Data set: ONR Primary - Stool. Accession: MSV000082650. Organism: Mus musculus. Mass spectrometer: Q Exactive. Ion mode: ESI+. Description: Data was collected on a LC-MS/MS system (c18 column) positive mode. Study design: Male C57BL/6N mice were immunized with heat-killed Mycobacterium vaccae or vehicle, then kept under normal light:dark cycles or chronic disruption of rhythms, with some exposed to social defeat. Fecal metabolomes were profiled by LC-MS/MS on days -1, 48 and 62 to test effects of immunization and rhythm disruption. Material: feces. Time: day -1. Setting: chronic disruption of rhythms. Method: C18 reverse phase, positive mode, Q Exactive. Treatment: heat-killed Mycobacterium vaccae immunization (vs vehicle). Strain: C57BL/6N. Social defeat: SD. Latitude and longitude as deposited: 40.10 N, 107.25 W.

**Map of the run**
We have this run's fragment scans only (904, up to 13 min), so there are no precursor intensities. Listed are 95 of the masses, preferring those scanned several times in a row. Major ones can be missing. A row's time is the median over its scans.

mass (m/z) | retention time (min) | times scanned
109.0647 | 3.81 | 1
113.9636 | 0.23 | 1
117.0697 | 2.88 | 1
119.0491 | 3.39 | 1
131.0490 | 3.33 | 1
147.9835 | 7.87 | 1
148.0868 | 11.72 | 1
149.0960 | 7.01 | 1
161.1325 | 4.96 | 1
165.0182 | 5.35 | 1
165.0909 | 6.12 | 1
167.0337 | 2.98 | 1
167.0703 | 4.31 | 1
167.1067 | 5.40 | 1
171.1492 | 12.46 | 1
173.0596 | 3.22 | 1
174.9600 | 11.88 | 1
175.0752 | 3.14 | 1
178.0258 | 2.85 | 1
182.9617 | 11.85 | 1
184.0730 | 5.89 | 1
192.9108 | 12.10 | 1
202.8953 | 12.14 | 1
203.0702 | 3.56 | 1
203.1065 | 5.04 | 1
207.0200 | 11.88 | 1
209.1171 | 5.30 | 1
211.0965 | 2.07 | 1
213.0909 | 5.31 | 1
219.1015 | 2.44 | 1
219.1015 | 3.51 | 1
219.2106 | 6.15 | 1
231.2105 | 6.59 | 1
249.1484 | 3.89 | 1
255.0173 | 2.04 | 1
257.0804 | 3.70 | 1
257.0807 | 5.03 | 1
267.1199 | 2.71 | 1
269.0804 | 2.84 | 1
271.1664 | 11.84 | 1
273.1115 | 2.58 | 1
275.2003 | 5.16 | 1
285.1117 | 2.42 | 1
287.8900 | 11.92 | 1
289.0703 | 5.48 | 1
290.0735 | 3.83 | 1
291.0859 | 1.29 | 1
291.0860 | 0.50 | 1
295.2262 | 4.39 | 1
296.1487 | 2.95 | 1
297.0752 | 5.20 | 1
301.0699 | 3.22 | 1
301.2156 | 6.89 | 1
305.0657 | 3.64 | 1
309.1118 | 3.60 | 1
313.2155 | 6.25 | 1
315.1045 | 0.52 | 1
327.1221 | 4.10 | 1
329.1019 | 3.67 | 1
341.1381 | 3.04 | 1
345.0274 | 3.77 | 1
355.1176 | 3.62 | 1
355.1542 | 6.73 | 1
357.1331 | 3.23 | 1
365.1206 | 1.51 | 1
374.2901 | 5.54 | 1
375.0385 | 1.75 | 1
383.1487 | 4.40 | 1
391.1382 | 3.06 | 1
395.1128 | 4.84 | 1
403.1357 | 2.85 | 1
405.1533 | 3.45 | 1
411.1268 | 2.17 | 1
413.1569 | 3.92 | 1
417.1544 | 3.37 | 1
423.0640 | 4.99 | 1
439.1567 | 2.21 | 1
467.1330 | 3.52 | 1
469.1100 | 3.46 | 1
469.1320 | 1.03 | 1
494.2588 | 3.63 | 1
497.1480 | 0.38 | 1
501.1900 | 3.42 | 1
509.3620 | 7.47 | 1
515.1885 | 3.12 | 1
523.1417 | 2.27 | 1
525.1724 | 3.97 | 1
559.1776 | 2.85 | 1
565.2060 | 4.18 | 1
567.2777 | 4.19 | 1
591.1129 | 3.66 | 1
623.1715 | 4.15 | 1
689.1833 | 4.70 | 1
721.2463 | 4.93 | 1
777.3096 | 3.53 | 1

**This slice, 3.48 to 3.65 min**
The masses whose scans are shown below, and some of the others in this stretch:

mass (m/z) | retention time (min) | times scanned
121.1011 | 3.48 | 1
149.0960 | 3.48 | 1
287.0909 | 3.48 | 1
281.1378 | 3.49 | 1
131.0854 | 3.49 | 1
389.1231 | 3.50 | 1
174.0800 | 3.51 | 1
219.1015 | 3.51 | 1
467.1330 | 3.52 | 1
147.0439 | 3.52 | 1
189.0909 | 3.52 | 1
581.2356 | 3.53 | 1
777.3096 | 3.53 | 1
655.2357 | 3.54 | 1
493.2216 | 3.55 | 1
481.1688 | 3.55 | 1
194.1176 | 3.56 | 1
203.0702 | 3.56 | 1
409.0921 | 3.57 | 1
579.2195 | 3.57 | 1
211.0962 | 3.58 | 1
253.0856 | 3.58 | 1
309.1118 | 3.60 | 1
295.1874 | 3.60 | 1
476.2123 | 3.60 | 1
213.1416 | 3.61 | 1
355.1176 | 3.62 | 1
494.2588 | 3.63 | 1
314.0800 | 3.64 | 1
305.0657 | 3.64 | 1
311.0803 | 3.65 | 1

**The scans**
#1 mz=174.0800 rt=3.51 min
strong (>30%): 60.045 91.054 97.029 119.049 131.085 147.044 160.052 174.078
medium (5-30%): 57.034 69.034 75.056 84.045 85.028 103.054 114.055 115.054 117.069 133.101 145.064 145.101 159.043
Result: Fragments with one fitting formula: 117.069 C9H9+, 115.054 C9H7+, 103.054 C8H7+.

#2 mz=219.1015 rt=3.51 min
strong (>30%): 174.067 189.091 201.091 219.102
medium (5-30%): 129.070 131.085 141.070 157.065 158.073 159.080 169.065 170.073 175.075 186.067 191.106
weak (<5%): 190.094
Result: Assigned product ions: 201.091 C13H13O2+, 189.091 C12H13O2+, 159.080 C11H11O+, 157.065 C11H9O+, 141.070 C11H9+, 131.085 C10H11+. Composition C13H15O3+; not identified further.

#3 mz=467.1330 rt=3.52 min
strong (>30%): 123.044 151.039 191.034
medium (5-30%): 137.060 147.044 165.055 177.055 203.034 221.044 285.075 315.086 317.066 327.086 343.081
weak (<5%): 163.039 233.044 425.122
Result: C25H23O9+; most likely C25H22O9 as [M+H]+. No structure assigned.
Structure candidates for C25H22O9 [M+H]+, most likely first:
- COc1cc(C2CC(=O)Oc3cc(O)c4c(c32)OC(c2ccc(O)c(O)c2)C(O)C4)ccc1O (0.11)
- something else (0.89)

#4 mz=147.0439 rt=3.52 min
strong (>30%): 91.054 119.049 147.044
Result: Composition C9H7O2+; not identified further.

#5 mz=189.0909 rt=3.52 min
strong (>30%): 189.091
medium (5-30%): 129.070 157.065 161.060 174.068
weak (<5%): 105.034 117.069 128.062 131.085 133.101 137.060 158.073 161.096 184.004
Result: Assigned product ions: 161.060 C10H9O2+, 157.065 C11H9O+, 131.085 C10H11+, 129.070 C10H9+. Composition C12H13O2+; not identified further.

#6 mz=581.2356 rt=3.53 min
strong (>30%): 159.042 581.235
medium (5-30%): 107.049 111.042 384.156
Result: [M+Na]+ of C30H38O10; best candidate, uncertain: COc1cc(CC(CO)C(CO)Cc2ccc(OC(CO)C(O)c3ccc(O)c(OC)c3)c(OC)c2)ccc1O.
Structure candidates for C30H38O10 [M+Na]+, most likely first:
- COc1cc(CC(CO)C(CO)Cc2ccc(OC(CO)C(O)c3ccc(O)c(OC)c3)c(OC)c2)ccc1O (0.51)
- something else (0.49)

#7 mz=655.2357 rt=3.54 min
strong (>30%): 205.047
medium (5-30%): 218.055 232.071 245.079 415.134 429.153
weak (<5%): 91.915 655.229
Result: C32H40NaO13+; most likely C32H40O13 as [M+Na]+. No structure assigned.
Structure candidates for C32H40O13 [M+Na]+, most likely first:
- COc1cc(C(O)C(CO)Oc2c(OC)cc(C(O)C(CO)Oc3c(OC)cc(C=CCO)cc3OC)cc2OC)ccc1O (in silico) (0.08)
- COc1cc(C(O)C(CO)Oc2c(OC)cc(C=CCO)cc2OC)ccc1OC(CO)C(O)c1cc(OC)c(O)c(OC)c1 (in silico) (0.03)
- something else (0.89)

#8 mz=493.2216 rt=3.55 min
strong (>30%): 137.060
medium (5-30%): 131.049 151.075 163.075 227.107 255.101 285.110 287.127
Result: Best ion formula, uncertain: C29H33O7+.

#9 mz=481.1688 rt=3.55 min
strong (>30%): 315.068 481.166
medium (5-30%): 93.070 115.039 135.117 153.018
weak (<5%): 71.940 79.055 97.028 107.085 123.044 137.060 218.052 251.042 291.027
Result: C21H30NaO11+; most likely C21H30O11 as [M+Na]+. No structure assigned. This ion alone may not settle the call.

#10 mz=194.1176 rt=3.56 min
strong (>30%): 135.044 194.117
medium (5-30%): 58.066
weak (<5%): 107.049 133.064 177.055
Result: Neutral losses: C3H9N to 135.044. [M]+ of C11H16NO2; best candidate, uncertain: (4-carboxyphenyl)methyl-trimethylazanium, C[N+](C)(C)Cc1ccc(C(=O)O)cc1.
Structure candidates for C11H16NO2 [M]+, most likely first:
- (4-carboxyphenyl)methyl-trimethylazanium, C[N+](C)(C)Cc1ccc(C(=O)O)cc1 (0.56)
- (3-carboxyphenyl)methyl-trimethylazanium, C[N+](C)(C)Cc1cccc(C(=O)O)c1 (0.06)
- something else (0.38)

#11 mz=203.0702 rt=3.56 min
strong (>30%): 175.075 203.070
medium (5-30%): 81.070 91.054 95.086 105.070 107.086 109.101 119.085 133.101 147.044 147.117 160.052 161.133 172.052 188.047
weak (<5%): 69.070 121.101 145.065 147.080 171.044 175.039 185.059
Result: Composition C12H11O3+; not identified further.

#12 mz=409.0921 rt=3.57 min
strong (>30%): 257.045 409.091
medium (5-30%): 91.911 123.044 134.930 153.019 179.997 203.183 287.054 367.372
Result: Assigned ions: 287.054 C15H11O6+, 257.045 C14H9O5+, 123.044 C7H7O2+. C22H17O8+; most likely C22H16O8 as [M+H]+. No structure assigned.
Structure candidates for C22H17O8 [M]+, most likely first:
- Oc1cc(O)c2cc3c4c(c(O)cc3[o+]c2c1)CC(O)C(c1ccc(O)c(O)c1)O4 (0.14)
- something else (0.86)

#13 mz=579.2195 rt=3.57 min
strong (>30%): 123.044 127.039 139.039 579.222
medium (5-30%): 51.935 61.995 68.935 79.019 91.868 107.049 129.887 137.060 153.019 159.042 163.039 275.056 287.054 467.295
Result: Fragments with one fitting formula: 139.039 C7H7O3+, 137.060 C8H9O2+, 127.039 C6H7O3+, 123.044 C7H7O2+, 107.049 C7H7O+.

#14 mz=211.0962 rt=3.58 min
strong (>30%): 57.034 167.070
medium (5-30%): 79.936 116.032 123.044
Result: Fragment formulas: 167.070 C9H11O3+, 123.044 C7H7O2+, 57.034 C3H5O+. Composition C11H15O4+; not identified further.
Structure candidates for C11H14O4 [M+H]+, most likely first:
- 4-(3-hydroxyprop-2-enyl)-2,6-dimethoxyphenol, COc1cc(CC=CO)cc(OC)c1O (0.24)
- Propiosyringone, CCC(=O)c1cc(OC)c(O)c(OC)c1 (0.04)
- something else (0.72)

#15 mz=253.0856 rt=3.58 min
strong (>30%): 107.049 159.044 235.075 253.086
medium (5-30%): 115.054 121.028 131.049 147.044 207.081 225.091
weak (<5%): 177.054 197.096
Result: Assigned product ions: 235.075 C16H11O2+, 159.044 C10H7O2+, 107.049 C7H7O+. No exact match. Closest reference: 3-[2-(phenylmethoxy)phenyl]prop-2-enoic acid, O=C(O)C=Cc1ccccc1OCc1ccccc1 ([M+H-H2O]+ 237.0910), shifted by +15.9949 (+O). Ion formula C16H13O3+. Probably an extra oxygen (hydroxylated or oxidized form); the site is not known. Treat the relationship as a lead only.

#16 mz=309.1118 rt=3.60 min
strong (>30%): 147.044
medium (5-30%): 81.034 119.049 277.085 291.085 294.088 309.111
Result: Composition C19H17O4+; not identified further.

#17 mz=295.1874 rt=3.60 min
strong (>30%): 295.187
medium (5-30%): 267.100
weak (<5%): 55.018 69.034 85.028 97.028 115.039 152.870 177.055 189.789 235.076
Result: Fragments with one fitting formula: 115.039 C5H7O3+, 85.028 C4H5O2+, 69.034 C4H5O+, 55.018 C3H3O+.

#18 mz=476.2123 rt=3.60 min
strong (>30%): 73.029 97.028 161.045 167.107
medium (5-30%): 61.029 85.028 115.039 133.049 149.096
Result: Appears at about the same time as scan 9, and the two masses fit one molecule, C21H30O11, as [M+Na]+ there and [M+NH4]+ here. So this ion is probably C21H34NO11+.

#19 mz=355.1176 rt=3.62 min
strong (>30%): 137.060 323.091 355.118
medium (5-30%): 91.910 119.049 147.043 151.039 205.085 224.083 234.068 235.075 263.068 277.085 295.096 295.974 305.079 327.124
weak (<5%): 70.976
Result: Assigned ions: 323.091 C19H15O5+, 205.085 C12H13O3+, 137.060 C8H9O2+. Composition C20H19O6+; not identified further.
Structure candidates, most likely first:
- COc1cc(C=C(C=O)C(C=O)=Cc2ccc(O)c(OC)c2)ccc1O as [M+H]+ (0.13)
- COc1cc(C2OC(=O)C3C(c4ccc(O)c(OC)c4)OCC23)ccc1O as [M+H-H2O]+ (0.04)
- COc1cc(C2OC(c3ccc(O)c(OC)c3)C3C(=O)OCC23)ccc1O as [M+H-H2O]+ (0.03)
- something else (0.80)

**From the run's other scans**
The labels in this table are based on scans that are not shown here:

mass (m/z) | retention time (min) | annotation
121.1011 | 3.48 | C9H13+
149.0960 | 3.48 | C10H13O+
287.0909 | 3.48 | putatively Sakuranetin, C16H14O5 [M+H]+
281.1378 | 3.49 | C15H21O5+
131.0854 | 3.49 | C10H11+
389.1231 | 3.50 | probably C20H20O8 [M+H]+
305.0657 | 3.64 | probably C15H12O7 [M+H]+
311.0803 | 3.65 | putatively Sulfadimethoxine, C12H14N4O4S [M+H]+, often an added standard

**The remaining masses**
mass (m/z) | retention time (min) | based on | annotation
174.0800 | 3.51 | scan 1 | unassigned
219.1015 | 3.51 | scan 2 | C13H15O3+
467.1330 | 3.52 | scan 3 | probably C25H22O9 [M+H]+
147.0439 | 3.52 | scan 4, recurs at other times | C9H7O2+ (perhaps background, or a peak's tail)
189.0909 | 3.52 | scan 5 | C12H13O2+
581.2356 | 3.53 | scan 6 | tentatively COc1cc(CC(CO)C(CO)Cc2ccc(OC(CO)C(O)c3ccc(O)c(OC)c3)c(OC)c2)ccc1O, C30H38O10 [M+Na]+
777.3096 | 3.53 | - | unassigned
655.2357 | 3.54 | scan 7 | probably C32H40O13 [M+Na]+
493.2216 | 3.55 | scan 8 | tentatively C29H33O7+
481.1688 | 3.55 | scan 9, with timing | probably [M+Na]+ of the molecule that gives 476.2123 (C21H30O11)
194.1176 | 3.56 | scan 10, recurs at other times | tentatively (4-carboxyphenyl)methyl-trimethylazanium, C11H16NO2 [M]+, usually a lab contaminant (perhaps background, or a peak's tail)
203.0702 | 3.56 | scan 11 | C12H11O3+
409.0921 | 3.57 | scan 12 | probably C22H16O8 [M+H]+
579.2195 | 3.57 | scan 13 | unassigned
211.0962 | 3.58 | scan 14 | C11H15O4+
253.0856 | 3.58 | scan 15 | C16H13O3+
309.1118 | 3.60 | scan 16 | C19H17O4+
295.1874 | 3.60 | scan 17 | unassigned
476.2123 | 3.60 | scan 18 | probably C21H30O11 [M+NH4]+
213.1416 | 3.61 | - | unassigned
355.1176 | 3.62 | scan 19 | C20H19O6+
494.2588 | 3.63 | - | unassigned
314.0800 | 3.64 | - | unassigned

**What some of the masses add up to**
- At 3.60 min, 2 masses probably come from one molecule, C21H30O11: 476.2123 [M+NH4]+ and 481.1688 [M+Na]+.